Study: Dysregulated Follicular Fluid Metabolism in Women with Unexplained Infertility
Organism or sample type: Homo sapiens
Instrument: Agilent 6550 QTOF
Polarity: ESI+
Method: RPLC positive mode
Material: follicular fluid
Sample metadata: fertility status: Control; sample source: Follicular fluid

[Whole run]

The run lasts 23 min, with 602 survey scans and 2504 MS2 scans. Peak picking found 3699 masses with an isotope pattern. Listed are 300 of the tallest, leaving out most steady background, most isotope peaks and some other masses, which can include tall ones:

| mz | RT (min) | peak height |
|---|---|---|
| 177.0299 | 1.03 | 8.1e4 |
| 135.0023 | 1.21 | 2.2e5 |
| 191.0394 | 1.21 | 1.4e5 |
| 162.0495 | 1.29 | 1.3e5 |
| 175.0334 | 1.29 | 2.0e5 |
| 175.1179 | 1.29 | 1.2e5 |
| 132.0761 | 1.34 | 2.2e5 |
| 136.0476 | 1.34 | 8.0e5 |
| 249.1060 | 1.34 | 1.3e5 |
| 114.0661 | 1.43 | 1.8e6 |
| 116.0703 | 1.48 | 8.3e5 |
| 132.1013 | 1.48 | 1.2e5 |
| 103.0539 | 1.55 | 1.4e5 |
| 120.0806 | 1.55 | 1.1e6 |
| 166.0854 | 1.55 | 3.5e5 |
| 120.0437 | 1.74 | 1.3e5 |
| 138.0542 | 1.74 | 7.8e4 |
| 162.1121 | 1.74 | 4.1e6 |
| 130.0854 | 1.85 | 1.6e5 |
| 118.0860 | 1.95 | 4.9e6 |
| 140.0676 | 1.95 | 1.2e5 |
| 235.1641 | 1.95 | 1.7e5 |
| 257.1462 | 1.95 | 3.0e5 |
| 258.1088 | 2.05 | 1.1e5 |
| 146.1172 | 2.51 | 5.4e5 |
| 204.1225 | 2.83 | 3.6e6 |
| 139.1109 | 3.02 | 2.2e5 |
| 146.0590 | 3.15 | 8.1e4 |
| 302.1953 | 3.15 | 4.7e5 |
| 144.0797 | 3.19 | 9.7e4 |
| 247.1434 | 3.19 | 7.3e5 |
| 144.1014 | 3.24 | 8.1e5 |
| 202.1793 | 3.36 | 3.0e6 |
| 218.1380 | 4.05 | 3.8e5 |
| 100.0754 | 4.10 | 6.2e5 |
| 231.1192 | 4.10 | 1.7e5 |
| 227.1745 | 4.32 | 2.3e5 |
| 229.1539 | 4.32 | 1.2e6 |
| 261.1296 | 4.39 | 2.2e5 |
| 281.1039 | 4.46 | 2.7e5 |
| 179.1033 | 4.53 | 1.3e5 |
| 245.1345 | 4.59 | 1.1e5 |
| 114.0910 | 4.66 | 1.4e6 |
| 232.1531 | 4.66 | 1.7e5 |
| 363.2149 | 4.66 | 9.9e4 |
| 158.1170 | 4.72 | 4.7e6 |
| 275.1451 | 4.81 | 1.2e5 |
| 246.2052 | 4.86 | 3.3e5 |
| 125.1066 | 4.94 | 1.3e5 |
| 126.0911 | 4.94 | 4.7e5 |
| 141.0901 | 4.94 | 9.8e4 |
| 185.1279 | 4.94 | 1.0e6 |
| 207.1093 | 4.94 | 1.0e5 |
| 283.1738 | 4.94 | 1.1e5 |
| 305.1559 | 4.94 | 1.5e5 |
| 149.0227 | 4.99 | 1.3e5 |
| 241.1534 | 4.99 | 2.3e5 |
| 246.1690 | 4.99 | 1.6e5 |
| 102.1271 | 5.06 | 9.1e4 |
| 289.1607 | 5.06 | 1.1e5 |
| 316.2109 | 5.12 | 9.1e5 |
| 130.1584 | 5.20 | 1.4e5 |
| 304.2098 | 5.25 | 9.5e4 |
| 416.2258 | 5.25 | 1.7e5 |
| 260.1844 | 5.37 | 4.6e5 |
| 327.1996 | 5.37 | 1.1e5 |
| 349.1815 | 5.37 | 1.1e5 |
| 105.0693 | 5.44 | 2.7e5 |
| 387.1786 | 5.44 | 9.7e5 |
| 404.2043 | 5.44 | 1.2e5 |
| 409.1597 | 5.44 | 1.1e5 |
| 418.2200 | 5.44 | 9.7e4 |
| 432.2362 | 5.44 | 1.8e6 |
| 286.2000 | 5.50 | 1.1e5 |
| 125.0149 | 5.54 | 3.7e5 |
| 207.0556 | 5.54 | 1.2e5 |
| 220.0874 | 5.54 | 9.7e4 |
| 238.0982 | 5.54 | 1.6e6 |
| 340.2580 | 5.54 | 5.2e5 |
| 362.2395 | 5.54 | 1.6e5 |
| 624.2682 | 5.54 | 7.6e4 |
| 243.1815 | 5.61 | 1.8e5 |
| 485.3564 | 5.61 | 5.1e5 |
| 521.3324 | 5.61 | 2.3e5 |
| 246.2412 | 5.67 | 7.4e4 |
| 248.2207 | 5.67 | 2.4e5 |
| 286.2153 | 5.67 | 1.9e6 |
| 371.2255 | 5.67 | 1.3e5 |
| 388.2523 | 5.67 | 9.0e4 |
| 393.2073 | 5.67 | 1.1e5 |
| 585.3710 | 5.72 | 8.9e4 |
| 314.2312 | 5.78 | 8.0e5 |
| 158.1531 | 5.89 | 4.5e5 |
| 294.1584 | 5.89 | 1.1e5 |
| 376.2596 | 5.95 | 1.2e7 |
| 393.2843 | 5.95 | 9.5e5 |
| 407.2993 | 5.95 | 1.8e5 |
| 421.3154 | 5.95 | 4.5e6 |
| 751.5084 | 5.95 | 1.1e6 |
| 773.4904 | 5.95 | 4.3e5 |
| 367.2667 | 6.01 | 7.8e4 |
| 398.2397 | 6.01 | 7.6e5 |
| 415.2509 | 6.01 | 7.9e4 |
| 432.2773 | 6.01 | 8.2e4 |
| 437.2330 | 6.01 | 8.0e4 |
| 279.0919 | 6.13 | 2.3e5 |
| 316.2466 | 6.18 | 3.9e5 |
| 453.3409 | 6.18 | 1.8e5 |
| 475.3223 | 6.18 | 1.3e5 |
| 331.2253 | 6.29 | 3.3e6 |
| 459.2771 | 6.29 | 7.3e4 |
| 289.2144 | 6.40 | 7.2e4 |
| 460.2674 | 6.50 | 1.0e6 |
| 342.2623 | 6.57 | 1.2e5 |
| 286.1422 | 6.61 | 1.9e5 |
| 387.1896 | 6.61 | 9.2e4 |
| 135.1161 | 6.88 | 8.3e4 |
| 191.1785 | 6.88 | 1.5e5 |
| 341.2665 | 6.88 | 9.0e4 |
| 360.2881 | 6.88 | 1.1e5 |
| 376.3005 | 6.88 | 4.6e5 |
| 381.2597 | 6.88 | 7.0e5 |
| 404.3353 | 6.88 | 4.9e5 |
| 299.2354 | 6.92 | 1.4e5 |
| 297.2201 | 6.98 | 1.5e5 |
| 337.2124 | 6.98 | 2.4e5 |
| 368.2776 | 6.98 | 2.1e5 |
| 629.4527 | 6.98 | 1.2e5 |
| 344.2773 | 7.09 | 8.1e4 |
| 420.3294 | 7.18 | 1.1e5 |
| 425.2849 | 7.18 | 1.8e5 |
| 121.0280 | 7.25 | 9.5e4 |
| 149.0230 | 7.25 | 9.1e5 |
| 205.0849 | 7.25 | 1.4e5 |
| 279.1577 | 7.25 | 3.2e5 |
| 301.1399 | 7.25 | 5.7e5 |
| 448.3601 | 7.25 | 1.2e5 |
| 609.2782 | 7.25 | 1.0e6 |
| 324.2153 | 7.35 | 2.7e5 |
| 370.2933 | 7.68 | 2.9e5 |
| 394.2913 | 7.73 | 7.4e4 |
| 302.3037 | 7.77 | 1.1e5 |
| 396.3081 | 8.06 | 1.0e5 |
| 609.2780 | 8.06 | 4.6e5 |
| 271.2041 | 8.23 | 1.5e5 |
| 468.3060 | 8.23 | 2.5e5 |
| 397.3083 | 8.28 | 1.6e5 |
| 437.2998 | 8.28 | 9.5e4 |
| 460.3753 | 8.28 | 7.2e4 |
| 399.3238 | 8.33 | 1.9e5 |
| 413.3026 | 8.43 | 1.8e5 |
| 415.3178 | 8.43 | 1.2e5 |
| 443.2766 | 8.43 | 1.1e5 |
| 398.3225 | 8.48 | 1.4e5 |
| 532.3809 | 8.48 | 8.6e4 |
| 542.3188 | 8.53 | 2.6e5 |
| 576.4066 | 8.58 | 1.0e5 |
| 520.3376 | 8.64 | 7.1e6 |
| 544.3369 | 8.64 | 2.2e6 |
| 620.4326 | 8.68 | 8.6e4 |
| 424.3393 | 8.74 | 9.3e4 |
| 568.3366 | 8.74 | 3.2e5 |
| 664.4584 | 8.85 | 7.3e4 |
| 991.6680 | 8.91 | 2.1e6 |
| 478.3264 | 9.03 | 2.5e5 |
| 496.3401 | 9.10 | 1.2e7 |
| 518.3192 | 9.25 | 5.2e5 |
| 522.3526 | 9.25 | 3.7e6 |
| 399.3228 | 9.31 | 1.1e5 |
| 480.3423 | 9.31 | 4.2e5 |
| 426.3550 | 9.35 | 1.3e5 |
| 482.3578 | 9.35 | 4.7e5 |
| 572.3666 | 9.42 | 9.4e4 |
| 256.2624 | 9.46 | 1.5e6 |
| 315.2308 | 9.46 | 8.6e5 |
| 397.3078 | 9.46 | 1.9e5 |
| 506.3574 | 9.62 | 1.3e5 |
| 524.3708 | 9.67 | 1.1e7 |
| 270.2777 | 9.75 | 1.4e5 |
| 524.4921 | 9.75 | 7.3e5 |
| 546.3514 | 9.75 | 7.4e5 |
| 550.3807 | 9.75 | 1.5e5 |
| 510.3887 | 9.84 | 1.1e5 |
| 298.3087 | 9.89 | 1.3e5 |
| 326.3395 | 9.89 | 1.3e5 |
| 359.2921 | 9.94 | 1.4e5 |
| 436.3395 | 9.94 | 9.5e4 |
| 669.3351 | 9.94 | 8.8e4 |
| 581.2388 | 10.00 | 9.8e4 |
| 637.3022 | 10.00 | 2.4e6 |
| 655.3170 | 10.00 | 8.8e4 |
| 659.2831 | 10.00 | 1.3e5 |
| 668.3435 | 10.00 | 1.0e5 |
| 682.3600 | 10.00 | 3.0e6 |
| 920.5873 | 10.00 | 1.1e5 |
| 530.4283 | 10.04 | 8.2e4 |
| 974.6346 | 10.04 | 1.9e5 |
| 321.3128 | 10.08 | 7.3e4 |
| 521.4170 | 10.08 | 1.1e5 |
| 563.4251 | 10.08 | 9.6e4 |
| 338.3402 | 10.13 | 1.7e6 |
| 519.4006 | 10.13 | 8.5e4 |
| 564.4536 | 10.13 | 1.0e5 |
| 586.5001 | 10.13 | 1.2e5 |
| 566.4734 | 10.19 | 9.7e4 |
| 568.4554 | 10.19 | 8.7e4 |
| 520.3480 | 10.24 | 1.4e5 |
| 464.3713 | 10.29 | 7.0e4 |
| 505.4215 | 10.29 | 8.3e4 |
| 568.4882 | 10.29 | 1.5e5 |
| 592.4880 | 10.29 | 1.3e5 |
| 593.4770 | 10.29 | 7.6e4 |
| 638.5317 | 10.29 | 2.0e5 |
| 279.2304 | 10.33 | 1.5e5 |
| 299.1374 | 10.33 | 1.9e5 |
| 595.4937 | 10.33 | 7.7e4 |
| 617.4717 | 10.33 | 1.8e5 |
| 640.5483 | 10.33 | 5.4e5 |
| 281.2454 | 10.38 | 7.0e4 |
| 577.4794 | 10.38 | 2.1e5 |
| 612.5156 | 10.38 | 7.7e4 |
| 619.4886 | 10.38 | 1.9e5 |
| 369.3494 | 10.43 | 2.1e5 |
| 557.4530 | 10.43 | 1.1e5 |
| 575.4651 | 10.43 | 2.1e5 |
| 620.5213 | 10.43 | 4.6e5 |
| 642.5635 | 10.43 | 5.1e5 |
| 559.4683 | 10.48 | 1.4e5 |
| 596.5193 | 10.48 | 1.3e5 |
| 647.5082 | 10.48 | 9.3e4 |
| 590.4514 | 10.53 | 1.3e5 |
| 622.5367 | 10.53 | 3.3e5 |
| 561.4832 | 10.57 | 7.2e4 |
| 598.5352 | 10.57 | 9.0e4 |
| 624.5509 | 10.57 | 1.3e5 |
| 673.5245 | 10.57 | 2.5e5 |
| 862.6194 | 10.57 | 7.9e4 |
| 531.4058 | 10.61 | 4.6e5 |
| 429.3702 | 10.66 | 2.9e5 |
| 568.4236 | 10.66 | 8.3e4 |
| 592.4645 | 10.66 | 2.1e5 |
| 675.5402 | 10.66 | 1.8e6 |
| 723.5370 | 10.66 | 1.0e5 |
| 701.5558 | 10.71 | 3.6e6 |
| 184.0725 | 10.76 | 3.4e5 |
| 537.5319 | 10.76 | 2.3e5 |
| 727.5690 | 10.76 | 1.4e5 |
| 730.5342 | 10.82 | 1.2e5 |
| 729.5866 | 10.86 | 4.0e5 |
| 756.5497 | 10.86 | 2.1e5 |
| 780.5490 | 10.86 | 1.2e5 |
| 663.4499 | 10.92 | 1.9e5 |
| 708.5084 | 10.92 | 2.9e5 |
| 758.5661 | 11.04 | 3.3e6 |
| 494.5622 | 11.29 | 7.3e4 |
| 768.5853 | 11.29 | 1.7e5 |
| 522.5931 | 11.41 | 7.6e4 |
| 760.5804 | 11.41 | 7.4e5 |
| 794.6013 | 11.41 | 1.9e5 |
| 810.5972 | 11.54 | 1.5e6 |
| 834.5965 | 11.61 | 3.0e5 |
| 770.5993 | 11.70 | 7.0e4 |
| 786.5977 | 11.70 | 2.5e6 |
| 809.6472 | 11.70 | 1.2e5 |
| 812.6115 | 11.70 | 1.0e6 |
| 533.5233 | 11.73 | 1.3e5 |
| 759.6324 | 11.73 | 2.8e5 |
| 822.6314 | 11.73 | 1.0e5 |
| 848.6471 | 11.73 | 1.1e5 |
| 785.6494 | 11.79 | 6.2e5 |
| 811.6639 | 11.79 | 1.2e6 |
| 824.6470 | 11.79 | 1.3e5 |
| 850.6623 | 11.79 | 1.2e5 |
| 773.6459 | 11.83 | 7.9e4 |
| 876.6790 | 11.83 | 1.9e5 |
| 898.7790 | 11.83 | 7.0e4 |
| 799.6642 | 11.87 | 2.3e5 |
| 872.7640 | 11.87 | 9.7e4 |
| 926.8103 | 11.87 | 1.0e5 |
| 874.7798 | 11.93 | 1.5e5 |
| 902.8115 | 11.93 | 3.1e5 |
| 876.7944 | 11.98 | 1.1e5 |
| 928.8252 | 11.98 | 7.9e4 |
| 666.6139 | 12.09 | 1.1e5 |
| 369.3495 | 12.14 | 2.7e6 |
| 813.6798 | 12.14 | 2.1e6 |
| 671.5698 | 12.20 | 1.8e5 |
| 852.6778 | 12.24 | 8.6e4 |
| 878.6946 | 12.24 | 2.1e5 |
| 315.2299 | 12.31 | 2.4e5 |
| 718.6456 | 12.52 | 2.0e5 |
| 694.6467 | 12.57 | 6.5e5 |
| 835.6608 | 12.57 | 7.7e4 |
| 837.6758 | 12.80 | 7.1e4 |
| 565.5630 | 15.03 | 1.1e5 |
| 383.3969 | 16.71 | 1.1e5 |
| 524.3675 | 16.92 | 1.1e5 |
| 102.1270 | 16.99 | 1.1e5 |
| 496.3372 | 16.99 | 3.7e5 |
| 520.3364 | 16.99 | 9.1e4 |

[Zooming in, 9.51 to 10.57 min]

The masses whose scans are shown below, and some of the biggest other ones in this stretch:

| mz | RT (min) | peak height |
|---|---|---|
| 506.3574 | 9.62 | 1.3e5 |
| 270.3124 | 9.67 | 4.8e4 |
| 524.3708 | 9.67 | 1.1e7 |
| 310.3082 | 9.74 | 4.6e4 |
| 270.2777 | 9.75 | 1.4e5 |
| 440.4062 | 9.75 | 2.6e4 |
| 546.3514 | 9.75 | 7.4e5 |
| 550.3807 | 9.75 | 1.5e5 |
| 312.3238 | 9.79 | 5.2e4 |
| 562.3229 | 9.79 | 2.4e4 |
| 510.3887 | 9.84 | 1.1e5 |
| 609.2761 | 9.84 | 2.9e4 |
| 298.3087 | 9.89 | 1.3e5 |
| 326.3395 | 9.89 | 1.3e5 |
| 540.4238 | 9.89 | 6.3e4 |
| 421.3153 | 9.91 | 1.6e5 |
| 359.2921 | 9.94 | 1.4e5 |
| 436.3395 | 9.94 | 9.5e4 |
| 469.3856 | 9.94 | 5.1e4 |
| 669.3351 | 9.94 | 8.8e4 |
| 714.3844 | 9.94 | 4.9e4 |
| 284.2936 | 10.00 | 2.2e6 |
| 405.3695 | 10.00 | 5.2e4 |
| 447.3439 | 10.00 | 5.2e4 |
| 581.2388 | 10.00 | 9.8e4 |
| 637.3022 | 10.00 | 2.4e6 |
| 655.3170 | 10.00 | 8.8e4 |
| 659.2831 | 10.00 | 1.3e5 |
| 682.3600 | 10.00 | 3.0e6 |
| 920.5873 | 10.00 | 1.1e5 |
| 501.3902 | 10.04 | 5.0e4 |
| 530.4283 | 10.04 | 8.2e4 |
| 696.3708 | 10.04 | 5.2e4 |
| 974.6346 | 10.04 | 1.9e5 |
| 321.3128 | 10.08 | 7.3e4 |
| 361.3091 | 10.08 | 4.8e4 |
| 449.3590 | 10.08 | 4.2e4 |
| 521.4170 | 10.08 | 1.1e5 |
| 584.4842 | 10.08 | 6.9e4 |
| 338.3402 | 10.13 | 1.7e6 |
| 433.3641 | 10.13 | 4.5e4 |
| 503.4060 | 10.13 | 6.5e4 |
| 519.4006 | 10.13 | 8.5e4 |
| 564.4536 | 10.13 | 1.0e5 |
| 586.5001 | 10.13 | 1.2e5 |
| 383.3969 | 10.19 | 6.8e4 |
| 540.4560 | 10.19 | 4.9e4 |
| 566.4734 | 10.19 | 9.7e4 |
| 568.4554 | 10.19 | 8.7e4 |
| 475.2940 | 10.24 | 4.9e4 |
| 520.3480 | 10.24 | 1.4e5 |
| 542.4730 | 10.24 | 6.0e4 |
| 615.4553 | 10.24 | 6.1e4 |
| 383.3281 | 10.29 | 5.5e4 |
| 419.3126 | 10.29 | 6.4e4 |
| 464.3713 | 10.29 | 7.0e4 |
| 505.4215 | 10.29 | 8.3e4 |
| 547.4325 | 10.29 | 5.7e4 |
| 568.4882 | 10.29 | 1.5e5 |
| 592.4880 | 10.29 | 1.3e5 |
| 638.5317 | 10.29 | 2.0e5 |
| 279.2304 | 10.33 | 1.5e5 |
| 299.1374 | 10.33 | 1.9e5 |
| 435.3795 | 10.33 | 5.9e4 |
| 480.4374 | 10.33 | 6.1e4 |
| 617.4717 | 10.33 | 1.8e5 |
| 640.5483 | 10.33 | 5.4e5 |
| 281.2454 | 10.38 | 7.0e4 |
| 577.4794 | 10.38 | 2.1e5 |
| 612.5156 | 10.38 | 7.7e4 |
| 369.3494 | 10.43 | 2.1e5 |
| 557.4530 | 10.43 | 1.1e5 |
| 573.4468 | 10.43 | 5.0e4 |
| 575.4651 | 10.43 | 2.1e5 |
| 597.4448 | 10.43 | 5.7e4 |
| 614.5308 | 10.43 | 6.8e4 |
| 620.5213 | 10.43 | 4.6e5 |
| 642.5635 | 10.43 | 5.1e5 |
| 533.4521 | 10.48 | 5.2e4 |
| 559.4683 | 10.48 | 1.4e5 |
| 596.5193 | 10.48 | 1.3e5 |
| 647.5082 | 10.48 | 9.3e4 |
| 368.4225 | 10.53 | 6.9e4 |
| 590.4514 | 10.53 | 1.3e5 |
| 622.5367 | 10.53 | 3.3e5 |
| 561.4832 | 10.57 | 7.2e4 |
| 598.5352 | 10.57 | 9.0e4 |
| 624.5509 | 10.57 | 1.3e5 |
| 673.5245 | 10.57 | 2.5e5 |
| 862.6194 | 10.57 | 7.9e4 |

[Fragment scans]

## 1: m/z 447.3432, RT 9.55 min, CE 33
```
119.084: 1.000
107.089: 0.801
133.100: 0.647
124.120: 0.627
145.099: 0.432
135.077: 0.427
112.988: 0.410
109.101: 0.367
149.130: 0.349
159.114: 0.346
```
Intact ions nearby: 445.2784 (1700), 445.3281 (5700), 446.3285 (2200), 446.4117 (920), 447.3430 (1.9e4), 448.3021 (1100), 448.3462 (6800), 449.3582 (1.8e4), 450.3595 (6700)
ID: Tentative composition C28H47O4+. This scan alone may not settle the call. Much of the strong signal is not assigned to this ion.

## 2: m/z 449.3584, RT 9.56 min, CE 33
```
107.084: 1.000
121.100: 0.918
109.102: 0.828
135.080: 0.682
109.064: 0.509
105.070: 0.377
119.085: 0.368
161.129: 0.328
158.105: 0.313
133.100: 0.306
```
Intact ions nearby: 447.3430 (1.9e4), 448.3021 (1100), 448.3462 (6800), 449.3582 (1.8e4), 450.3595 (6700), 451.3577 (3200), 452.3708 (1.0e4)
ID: Fragments with one fitting formula: 135.080 C9H11O+, 133.100 C10H13+, 121.100 C9H13+, 119.085 C9H11+.

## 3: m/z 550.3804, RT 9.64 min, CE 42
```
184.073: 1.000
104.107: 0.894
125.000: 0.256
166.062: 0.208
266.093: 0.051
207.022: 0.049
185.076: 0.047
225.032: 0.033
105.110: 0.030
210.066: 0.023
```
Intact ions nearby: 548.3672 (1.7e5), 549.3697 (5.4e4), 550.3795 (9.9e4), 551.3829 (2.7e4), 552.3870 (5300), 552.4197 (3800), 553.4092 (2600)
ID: [M+H]+ of LPC 20:1, C28H56NO7P (rule-based lipid annotation).
Peak formulas, by exact mass:
  266.093: C13H17NO3P+
  184.073: C5H15NO4P+
  166.062: C5H13NO3P+
  125.000: C2H6O4P+
  104.107: C5H14NO+

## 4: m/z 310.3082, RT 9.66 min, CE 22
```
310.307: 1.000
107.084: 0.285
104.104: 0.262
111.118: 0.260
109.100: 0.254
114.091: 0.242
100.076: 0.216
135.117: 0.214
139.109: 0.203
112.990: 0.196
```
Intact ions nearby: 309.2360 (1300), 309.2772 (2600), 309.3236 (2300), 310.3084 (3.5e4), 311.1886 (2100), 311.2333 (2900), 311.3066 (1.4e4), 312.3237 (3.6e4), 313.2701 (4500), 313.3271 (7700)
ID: Tentative composition C20H40NO+. This scan alone may not settle the call.

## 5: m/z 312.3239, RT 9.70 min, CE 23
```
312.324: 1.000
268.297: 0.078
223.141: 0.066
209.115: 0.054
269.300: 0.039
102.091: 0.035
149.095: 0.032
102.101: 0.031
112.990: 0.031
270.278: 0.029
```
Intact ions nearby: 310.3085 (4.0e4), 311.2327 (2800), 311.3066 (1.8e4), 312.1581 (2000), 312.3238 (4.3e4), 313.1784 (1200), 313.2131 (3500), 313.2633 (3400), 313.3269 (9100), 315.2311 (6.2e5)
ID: The ion is C20H42NO+. This scan alone may not settle the call.

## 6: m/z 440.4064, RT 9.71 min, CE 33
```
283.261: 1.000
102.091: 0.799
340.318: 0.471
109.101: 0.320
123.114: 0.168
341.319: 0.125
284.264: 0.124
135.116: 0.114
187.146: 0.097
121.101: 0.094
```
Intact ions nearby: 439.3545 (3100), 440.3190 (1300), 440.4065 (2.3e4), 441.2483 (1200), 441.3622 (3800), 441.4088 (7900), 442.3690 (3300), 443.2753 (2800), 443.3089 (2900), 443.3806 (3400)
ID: Likely formula C27H53NO3 ([M+H]+, ion C27H54NO3+). Likely class: Fatty Acyls. This scan alone may not settle the call.
Ranked candidates for C27H53NO3 [M+H]+:
  CCCCCCCCCCCCCCCC(=O)OCCN1C(C)(C)CC(O)CC1(C)C (in silico) (0.19)
  something else (0.81)
Peak formulas, by exact mass:
  340.318: C21H42NO2+
  283.261: C18H35O2+
  135.116: C10H15+
  121.101: C9H13+
  109.101: C8H13+
  102.091: C5H12NO+

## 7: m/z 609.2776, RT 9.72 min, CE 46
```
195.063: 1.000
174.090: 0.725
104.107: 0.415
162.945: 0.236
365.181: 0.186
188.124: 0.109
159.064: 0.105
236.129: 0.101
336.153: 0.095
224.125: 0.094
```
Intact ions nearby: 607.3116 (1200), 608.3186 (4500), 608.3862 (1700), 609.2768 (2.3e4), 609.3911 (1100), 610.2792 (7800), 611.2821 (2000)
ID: [M+H]+ of C33H40N2O9, probably Reserpine, COC(=O)C1C2CC3c4[nH]c5cc(OC)ccc5c4CCN3CC2CC(OC(=O)c2cc(OC)c(OC)c(OC)c2)C1OC.
Ranked candidates for C33H40N2O9 [M+H]+:
  Reserpine, COC(=O)C1C2CC3c4[nH]c5cc(OC)ccc5c4CCN3CC2CC(OC(=O)c2cc(OC)c(OC)c(OC)c2)C1OC (0.74)
  Methoserpidine, COC(=O)C1C2CC3c4[nH]c5ccc(OC)cc5c4CCN3CC2CC(OC(=O)c2cc(OC)c(OC)c(OC)c2)C1OC (0.19)
  something else (0.07)
Peak formulas, by exact mass:
  365.181: C19H27NO6+•
  236.129: C16H16N2+•
  195.063: C10H11O4+ (piece *C(=O)c1cc(OC)c(OC)c(OC)c1)
  174.090: C11H12NO+
  159.064: C7H11O4+
  104.107: C5H14NO+

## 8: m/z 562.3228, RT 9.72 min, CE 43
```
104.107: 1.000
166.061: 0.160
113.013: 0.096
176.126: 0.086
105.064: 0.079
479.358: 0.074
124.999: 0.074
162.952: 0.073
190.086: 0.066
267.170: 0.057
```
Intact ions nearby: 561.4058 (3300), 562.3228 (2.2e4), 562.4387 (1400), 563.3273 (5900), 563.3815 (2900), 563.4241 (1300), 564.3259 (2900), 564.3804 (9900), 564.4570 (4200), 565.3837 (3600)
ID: Likely the lipid LPC 18:0 or its isomer PC O-18:0 (C26H54NO7P, [M+K]+). Another ion of the same compound would help confirm this.
Peak formulas, by exact mass:
  190.086: C11H12NO2+
  176.126: C8H18NO3+
  104.107: C5H14NO+

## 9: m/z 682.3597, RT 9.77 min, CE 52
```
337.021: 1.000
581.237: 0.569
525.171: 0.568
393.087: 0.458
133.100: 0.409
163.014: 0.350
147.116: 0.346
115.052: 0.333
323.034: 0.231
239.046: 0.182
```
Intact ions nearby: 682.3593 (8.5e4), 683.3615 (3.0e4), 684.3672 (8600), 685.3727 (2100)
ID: Fragments with one fitting formula: 147.116 C11H15+, 133.100 C10H13+.

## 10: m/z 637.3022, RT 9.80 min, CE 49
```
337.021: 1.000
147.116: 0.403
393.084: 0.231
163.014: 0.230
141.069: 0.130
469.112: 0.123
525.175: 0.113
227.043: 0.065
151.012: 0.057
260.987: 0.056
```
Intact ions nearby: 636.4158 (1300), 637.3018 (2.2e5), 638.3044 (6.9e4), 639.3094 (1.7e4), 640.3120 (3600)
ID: Tentative composition C33H51O8P2+.
Ranked candidates for C33H50O8P2 [M+H]+:
  CC(C)(C)c1ccc(OP2(=O)OCC3(CO2)COP(=O)(Oc2ccc(C(C)(C)C)cc2C(C)(C)C)OC3)c(C(C)(C)C)c1 (0.26)
  CC(C)(C)c1cccc(C(C)(C)C)c1OP1(=O)OCC2(CO1)COP(=O)(Oc1c(C(C)(C)C)cccc1C(C)(C)C)OC2 (in silico) (0.07)
  something else (0.67)
Peak formulas, by exact mass:
  525.175: C25H35O8P2+
  393.084: C15H23O8P2+
  337.021: C11H15O8P2+
  163.014: C5H8O4P+
  147.116: C11H15+
  141.069: C11H9+

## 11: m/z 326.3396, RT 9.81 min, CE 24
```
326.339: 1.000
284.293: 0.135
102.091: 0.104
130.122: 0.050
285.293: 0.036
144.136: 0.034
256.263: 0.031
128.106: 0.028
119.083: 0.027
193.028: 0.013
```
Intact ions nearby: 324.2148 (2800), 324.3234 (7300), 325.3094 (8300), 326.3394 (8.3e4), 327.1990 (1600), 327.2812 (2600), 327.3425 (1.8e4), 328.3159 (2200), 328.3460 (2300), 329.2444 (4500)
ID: Likely formula C21H43NO ([M+H]+, ion C21H44NO+). Likely class: Fatty Acyls.
Ranked candidates for C21H43NO [M+H]+:
  N-propyloctadecanamide, CCCCCCCCCCCCCCCCCC(=O)NCCC (0.18)
  N-hexadecylpentanamide, CCCCCCCCCCCCCCCCNC(=O)CCCC (0.07)
  something else (0.75)
Peak formulas, by exact mass:
  326.339: precursor
  284.293: C18H38NO+
  256.263: C16H34NO+
  130.122: C7H16NO+
  128.106: C7H14NO+
  102.091: C5H12NO+

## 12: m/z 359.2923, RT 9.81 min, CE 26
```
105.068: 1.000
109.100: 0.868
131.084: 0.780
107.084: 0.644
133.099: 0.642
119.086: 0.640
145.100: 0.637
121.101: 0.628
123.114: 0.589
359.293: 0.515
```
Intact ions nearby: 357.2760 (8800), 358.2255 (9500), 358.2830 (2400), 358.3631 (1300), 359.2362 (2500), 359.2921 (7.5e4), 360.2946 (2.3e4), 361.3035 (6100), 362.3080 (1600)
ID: The ion is C24H39O2+. This scan alone may not settle the call.
Peak formulas, by exact mass:
  359.293: precursor
  145.100: C11H13+
  133.099: C10H13+
  131.084: C10H11+
  121.101: C9H13+
  119.086: C9H11+
  109.100: C8H13+
  107.084: C8H11+
  105.068: C8H9+

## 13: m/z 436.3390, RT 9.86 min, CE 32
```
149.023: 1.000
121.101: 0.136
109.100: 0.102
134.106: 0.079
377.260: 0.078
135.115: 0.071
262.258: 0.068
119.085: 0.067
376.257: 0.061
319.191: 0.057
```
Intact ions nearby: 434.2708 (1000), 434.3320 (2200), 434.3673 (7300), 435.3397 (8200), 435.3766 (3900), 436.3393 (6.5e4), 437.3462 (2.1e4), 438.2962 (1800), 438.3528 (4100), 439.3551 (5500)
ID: Tentative composition C26H46NO4+. Likely class: Benzene and substituted derivatives.
Peak formulas, by exact mass:
  149.023: C8H5O3+
  135.115: C10H15+
  121.101: C9H13+
  119.085: C9H11+
  109.100: C8H13+

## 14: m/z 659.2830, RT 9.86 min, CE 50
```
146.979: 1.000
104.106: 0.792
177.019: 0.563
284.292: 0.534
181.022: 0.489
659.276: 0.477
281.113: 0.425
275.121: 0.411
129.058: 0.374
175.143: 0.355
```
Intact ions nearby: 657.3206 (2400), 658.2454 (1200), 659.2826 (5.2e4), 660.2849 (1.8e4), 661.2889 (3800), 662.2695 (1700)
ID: Tentative composition C33H50NaO8P2+. Another ion of the same compound would help confirm this.

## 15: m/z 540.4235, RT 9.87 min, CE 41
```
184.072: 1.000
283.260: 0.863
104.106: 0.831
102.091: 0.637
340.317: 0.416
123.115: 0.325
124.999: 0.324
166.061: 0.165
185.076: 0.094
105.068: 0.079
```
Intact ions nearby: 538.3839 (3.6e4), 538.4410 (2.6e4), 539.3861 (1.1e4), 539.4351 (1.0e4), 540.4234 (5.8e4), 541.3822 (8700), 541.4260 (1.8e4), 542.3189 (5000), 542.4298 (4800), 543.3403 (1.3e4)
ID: Fragments with one fitting formula: 104.106 C5H14NO+, 102.091 C5H12NO+. Commonly read as 104.106 (choline), though other structures fit.

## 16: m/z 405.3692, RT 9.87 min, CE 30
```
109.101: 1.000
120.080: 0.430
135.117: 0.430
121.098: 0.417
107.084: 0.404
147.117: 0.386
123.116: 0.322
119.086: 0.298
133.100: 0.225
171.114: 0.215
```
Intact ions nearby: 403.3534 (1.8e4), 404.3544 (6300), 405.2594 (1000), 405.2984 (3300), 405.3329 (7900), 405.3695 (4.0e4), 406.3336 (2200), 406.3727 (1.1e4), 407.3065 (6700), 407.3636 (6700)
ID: Fragments with one fitting formula: 147.117 C11H15+, 135.117 C10H15+, 133.100 C10H13+, 123.116 C9H15+, 120.080 C8H10N+, 119.086 C9H11+, 109.101 C8H13+. Commonly read as 120.080 (phenylalanine immonium), though other structures fit.

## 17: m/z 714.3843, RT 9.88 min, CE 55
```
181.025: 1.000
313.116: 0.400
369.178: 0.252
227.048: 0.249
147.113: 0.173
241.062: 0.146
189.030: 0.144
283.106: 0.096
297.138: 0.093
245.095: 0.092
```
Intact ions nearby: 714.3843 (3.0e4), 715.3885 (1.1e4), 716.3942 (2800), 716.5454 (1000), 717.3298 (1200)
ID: Not annotated.

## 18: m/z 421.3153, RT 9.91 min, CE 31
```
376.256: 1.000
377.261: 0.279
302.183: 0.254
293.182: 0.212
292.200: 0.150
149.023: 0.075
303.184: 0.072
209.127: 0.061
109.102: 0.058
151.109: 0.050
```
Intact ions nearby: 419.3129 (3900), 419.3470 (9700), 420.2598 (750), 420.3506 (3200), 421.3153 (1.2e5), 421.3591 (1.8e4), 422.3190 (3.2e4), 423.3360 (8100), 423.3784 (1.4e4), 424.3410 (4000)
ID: Losses from the precursor: C2H7N to 376.256. Ranked ion formulas (unconfirmed): C23H41N4O3+, score 0.16.

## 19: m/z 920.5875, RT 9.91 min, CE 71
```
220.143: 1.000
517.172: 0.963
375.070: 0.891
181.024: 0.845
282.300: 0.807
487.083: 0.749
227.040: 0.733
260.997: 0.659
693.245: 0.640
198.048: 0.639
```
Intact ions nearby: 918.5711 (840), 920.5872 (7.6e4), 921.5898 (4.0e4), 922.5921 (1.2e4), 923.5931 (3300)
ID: No annotation.

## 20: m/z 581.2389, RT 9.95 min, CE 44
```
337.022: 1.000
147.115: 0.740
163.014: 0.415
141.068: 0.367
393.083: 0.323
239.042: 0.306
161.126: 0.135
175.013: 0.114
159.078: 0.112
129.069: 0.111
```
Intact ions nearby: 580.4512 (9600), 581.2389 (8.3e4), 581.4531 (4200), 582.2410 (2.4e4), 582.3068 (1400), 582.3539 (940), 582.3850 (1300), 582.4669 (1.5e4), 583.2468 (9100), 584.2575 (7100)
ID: Fragments with one fitting formula: 147.115 C11H15+, 129.069 C10H9+.

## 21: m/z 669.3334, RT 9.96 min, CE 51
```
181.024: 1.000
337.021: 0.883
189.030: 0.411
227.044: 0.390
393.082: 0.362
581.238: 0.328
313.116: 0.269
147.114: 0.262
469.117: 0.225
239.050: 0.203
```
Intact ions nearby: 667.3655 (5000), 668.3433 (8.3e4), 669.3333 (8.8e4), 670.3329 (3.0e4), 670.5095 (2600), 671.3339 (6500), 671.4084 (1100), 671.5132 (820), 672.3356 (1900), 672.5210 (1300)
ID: No annotation.

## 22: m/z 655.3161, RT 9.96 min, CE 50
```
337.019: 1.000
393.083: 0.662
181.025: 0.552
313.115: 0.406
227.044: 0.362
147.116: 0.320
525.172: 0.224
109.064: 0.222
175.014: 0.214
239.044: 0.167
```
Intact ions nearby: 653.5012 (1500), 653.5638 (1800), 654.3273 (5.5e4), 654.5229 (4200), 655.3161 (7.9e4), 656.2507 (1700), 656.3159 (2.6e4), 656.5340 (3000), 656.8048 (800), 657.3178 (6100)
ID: Tentative composition C33H53O9P2+. Another ion of the same compound would help confirm this.
Peak formulas, by exact mass:
  393.083: C15H23O8P2+
  239.044: C4H17O7P2+
  227.044: C10H12O4P+
  181.025: C5H10O5P+
  175.014: C6H8O4P+
  147.116: C11H15+
  109.064: C7H9O+

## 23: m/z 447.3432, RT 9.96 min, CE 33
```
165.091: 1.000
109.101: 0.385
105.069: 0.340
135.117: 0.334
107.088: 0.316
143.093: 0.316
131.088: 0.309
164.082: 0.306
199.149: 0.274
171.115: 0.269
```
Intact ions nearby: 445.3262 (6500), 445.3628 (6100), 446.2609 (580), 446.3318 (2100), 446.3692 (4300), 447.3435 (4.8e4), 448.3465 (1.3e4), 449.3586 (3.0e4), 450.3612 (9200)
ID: Tentative composition C28H47O4+. This scan alone may not settle the call. Much of the strong signal is not assigned to this ion.

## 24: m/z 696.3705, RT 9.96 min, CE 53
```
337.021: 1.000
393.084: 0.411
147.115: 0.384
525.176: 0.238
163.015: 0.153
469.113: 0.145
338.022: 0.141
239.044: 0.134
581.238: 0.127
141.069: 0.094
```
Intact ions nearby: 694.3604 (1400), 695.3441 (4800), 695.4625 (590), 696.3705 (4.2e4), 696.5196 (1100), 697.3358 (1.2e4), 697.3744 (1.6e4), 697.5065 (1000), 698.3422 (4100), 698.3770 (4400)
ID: Fragments with one fitting formula: 147.115 C11H15+, 141.069 C11H9+.

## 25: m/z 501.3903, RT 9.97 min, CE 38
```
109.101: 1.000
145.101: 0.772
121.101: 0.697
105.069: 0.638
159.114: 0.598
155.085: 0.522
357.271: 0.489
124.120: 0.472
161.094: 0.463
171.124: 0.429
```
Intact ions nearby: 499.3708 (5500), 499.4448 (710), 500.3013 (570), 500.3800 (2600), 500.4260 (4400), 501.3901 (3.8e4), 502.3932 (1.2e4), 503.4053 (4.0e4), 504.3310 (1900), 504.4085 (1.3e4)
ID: Tentative composition C32H53O4+. Much of the strong signal is not assigned to this ion.

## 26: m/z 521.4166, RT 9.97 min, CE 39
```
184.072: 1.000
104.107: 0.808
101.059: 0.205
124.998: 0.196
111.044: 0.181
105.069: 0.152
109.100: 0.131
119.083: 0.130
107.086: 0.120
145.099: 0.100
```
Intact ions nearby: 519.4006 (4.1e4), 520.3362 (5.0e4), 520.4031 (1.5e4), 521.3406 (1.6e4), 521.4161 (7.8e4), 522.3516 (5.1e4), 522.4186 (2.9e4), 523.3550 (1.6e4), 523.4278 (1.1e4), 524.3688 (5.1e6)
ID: Fragments with one fitting formula: 111.044 C6H7O2+, 109.100 C8H13+, 105.069 C8H9+, 104.107 C5H14NO+. Commonly read as 104.107 (choline), though other structures fit.

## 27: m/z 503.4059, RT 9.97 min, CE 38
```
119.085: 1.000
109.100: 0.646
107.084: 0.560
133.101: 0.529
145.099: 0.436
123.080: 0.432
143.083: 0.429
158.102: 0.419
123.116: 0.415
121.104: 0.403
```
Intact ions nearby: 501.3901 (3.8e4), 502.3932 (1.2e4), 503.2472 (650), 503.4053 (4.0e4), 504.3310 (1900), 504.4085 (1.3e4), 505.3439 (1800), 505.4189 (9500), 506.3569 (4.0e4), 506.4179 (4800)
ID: Tentative composition C32H55O4+. This scan alone may not settle the call.

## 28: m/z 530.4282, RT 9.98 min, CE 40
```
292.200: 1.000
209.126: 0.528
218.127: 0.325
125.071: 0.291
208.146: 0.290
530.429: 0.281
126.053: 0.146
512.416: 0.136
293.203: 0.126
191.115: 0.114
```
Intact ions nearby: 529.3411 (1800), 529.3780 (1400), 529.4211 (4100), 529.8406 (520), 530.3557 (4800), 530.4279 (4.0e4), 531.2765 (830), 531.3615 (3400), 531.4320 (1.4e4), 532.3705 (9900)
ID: Losses from the precursor: H2O to 512.416. Ranked ion formulas (unconfirmed): C32H56N3O3+, score 0.68. Top candidate: [M+H]+ of C32H55N3O3. If C32H56N3O3+: fragments: 512.416 C32H54N3O2+, 292.200 C16H26N3O2+, 218.127 C12H16N3O+, 209.126 C11H17N2O2+, 126.053 C6H8NO2+, 125.071 C6H9N2O+.

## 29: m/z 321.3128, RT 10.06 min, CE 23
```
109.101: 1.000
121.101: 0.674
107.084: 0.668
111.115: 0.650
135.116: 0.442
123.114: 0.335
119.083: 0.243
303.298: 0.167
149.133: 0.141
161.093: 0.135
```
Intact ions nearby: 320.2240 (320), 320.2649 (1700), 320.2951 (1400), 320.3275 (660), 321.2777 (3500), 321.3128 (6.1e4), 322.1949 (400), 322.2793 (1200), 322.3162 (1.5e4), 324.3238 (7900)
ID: The ion is C22H41O+. This scan alone may not settle the call.
Peak formulas, by exact mass:
  135.116: C10H15+
  121.101: C9H13+
  111.115: C8H15+
  109.101: C8H13+
  107.084: C8H11+

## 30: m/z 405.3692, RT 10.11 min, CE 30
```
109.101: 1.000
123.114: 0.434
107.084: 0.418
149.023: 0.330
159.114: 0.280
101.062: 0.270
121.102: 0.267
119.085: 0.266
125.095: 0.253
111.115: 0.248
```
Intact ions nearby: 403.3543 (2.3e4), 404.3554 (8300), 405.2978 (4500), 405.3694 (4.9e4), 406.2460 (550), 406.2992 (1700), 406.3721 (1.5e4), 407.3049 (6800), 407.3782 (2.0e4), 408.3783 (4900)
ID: Fragments with one fitting formula: 125.095 C8H13O+, 119.085 C9H11+, 109.101 C8H13+, 107.084 C8H11+.

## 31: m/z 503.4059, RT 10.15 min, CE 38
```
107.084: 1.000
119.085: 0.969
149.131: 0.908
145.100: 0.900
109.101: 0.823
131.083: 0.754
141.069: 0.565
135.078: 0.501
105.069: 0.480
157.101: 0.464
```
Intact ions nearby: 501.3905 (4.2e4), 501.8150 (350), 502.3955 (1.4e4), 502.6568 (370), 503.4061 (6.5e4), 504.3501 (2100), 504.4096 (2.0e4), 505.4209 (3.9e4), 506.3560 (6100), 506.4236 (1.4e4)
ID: Tentative composition C32H55O4+.

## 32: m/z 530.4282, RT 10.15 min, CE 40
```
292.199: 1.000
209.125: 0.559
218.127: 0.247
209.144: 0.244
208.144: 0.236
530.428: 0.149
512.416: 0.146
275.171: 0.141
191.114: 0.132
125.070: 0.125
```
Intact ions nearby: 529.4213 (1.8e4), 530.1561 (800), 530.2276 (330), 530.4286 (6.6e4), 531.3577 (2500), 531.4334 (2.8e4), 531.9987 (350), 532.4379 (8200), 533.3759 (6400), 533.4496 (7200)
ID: Losses from the precursor: H2O to 512.416. Fragments with one fitting formula: 125.070 C6H9N2O+.

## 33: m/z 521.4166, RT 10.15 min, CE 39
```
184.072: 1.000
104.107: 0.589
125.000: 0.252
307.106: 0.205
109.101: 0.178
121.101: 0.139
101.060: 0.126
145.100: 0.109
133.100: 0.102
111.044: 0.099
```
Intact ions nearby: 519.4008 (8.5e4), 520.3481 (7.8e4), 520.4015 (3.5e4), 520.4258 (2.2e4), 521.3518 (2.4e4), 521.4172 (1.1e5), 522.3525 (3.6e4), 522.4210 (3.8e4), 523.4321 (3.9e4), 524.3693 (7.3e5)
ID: Fragments with one fitting formula: 145.100 C11H13+, 133.100 C10H13+, 121.101 C9H13+, 111.044 C6H7O2+, 109.101 C8H13+, 104.107 C5H14NO+, 101.060 C5H9O2+. Commonly read as 104.107 (choline), though other structures fit.

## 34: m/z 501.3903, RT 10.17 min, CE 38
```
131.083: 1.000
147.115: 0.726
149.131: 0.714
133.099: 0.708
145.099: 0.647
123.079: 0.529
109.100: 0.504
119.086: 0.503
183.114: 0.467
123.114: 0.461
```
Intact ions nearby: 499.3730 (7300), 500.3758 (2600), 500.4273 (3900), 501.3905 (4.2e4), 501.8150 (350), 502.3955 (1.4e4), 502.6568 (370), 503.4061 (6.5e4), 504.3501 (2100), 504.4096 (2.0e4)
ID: Fragments with one fitting formula: 149.131 C11H17+, 147.115 C11H15+, 145.099 C11H13+, 109.100 C8H13+.

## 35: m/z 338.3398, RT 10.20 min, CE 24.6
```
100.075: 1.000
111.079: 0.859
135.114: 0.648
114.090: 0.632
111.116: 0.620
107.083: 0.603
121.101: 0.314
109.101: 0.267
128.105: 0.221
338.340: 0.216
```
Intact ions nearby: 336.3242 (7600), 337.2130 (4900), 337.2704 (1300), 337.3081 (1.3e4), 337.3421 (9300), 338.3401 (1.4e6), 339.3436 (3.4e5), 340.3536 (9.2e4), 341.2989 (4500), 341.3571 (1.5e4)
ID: Likely formula C22H43NO ([M+H]+, ion C22H44NO+).
Peak formulas, by exact mass:
  338.340: precursor
  128.105: C7H14NO+
  121.101: C9H13+
  114.090: C6H12NO+
  111.116: C8H15+
  111.079: C7H11O+
  109.101: C8H13+
  100.075: C5H10NO+

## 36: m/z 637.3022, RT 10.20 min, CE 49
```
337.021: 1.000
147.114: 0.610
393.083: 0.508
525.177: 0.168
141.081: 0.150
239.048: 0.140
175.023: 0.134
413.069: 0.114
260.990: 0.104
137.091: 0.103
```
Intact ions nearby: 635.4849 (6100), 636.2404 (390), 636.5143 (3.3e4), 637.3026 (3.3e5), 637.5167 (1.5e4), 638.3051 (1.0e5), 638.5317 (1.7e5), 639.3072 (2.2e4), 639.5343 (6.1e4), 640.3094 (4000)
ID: Tentative composition C33H51O8P2+. This scan alone may not settle the call.
Ranked candidates for C33H50O8P2 [M+H]+:
  CC(C)(C)c1ccc(OP2(=O)OCC3(CO2)COP(=O)(Oc2ccc(C(C)(C)C)cc2C(C)(C)C)OC3)c(C(C)(C)C)c1 (0.19)
  CC(C)(C)c1cccc(C(C)(C)C)c1OP1(=O)OCC2(CO1)COP(=O)(Oc1c(C(C)(C)C)cccc1C(C)(C)C)OC2 (in silico) (0.05)
  something else (0.76)
Peak formulas, by exact mass:
  525.177: C25H35O8P2+
  393.083: C15H23O8P2+
  337.021: C11H15O8P2+
  260.990: C5H11O8P2+

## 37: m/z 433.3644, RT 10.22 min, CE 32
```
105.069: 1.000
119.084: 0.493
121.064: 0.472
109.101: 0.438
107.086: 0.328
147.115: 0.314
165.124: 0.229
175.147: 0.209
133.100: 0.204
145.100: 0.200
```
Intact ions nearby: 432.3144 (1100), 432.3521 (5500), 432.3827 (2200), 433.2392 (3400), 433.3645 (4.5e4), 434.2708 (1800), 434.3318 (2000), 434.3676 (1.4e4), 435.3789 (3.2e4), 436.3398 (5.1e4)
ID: Tentative composition C28H49O3+.
Peak formulas, by exact mass:
  175.147: C13H19+
  147.115: C11H15+
  145.100: C11H13+
  133.100: C10H13+
  121.064: C8H9O+
  119.084: C9H11+
  109.101: C8H13+
  107.086: C8H11+
  105.069: C8H9+

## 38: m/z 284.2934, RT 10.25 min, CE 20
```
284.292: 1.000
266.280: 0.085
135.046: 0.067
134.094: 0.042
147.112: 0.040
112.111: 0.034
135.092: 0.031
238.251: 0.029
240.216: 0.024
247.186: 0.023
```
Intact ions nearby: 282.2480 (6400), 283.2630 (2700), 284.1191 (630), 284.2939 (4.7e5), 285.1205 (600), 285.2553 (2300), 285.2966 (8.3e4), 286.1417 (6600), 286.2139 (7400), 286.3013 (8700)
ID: The ion is C18H38NO+. This scan alone may not settle the call.

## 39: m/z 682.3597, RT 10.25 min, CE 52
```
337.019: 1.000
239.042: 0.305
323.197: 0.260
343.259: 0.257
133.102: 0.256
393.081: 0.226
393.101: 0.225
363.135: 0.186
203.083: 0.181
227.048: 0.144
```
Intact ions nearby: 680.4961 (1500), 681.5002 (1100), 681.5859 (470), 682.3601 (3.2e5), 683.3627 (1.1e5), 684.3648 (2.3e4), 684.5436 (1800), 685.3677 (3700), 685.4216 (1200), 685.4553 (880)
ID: C34H46F2N9O4+ fits the precursor's mass; [M+H]+ of C34H45F2N9O4. Structure not assigned.
Peak formulas, by exact mass:
  393.081: C17H10FN8O3+
  133.102: C7H14FO+

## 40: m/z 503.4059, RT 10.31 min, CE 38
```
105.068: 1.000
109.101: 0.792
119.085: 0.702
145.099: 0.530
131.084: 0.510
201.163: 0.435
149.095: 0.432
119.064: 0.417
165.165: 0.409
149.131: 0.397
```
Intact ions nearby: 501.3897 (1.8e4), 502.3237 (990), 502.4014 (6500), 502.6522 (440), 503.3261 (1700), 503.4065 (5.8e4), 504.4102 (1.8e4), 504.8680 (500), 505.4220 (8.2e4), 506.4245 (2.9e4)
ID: Tentative composition C32H55O4+. This scan alone may not settle the call.

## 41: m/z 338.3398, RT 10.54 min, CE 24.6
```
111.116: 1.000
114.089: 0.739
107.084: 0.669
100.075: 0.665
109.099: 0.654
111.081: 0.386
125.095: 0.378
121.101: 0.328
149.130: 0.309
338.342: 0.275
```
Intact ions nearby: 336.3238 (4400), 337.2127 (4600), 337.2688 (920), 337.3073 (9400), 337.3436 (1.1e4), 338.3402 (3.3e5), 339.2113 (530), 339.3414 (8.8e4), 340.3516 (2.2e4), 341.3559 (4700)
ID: The ion is C22H44NO+. This scan alone may not settle the call.

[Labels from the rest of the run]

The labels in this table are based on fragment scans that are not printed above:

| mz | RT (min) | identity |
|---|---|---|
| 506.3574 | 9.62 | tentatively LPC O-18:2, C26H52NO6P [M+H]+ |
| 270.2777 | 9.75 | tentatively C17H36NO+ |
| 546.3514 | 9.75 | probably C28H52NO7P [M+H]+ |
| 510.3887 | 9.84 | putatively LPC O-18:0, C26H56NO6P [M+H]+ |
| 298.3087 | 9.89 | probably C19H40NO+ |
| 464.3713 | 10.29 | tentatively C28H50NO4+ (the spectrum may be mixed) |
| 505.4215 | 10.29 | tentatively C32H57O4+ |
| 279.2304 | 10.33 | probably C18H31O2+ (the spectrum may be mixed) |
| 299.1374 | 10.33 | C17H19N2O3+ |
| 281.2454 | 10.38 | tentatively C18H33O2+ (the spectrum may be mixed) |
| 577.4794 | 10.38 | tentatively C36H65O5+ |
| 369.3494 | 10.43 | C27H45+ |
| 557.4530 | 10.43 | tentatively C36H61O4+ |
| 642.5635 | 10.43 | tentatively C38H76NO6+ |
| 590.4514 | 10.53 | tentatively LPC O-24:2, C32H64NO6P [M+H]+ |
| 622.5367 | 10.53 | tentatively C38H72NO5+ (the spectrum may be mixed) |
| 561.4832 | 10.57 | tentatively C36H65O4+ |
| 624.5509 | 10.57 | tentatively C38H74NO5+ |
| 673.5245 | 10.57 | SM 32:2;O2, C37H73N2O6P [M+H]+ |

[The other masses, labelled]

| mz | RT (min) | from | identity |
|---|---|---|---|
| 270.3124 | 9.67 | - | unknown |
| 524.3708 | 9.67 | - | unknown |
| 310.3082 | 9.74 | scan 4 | tentatively C20H40NO+ |
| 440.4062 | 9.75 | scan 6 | probably C27H53NO3 [M+H]+ |
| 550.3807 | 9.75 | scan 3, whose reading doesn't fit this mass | unknown |
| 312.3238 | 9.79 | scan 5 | probably C20H42NO+ |
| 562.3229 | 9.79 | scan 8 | likely LPC 18:0 or its isomer PC O-18:0, C26H54NO7P [M+K]+ |
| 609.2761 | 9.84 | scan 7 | likely Reserpine, C33H40N2O9 [M+H]+, often an added standard |
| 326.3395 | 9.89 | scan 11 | probably C21H43NO [M+H]+ |
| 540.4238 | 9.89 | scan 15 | unknown |
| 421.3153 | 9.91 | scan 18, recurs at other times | unknown (perhaps background, or a peak's tail) |
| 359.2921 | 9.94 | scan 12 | probably C24H39O2+ |
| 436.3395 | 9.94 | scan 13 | tentatively C26H46NO4+ |
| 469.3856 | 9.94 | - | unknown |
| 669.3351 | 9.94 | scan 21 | unknown |
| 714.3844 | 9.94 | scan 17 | unknown |
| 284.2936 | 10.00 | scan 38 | probably C18H38NO+ |
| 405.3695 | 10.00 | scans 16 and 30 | unknown |
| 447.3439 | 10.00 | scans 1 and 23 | tentatively C28H47O4+ (the spectrum may be mixed) |
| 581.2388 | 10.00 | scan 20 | unknown |
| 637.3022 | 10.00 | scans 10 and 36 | tentatively C33H51O8P2+ |
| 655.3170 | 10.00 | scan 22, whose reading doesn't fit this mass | unknown |
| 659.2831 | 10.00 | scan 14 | tentatively C33H50NaO8P2+ |
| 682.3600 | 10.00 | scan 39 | probably C34H45F2N9O4 [M+H]+ |
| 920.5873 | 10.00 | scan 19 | unknown |
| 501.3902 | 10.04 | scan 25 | tentatively C32H53O4+ (the spectrum may be mixed) |
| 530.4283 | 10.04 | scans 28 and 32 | unknown |
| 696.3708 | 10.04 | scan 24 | unknown |
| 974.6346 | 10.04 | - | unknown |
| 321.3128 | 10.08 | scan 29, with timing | probably [M+H-NH3]+ of the molecule that gives 338.3402 (C22H43NO) |
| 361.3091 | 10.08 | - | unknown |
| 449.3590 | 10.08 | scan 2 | unknown |
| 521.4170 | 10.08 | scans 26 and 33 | unknown |
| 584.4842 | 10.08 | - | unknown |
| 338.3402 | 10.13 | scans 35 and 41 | probably C22H43NO [M+H]+ |
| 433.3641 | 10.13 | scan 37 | tentatively C28H49O3+ |
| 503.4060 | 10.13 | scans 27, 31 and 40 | tentatively C32H55O4+ |
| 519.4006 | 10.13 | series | likely a PEG-type polymer or detergent, one of a series 44.026 Da apart in neutral mass |
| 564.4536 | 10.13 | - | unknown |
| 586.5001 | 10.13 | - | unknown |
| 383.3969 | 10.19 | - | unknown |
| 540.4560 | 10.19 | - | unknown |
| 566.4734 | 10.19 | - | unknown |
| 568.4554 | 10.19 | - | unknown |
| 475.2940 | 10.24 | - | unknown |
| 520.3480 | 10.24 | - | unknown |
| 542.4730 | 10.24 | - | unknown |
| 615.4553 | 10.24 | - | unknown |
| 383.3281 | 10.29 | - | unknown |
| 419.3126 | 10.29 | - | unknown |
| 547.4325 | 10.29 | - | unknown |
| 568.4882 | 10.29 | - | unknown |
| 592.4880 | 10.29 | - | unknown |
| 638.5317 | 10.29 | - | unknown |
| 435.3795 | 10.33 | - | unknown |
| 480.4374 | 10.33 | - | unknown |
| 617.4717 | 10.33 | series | likely a PEG-type polymer or detergent, one of a series 44.026 Da apart in neutral mass |
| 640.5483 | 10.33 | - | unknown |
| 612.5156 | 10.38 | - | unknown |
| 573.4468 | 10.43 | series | likely a PEG-type polymer or detergent, one of a series 44.026 Da apart in neutral mass |
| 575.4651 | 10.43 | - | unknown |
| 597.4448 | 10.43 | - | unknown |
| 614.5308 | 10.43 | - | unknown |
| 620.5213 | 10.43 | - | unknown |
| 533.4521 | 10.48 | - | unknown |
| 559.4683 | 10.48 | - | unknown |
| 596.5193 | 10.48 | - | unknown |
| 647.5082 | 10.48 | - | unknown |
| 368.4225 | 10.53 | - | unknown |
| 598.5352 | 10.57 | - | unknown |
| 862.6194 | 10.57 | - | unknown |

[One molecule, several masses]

- At 10.13 min, 2 masses probably come from one molecule, C22H43NO: 338.3402 [M+H]+ and 321.3128 [M+H-NH3]+.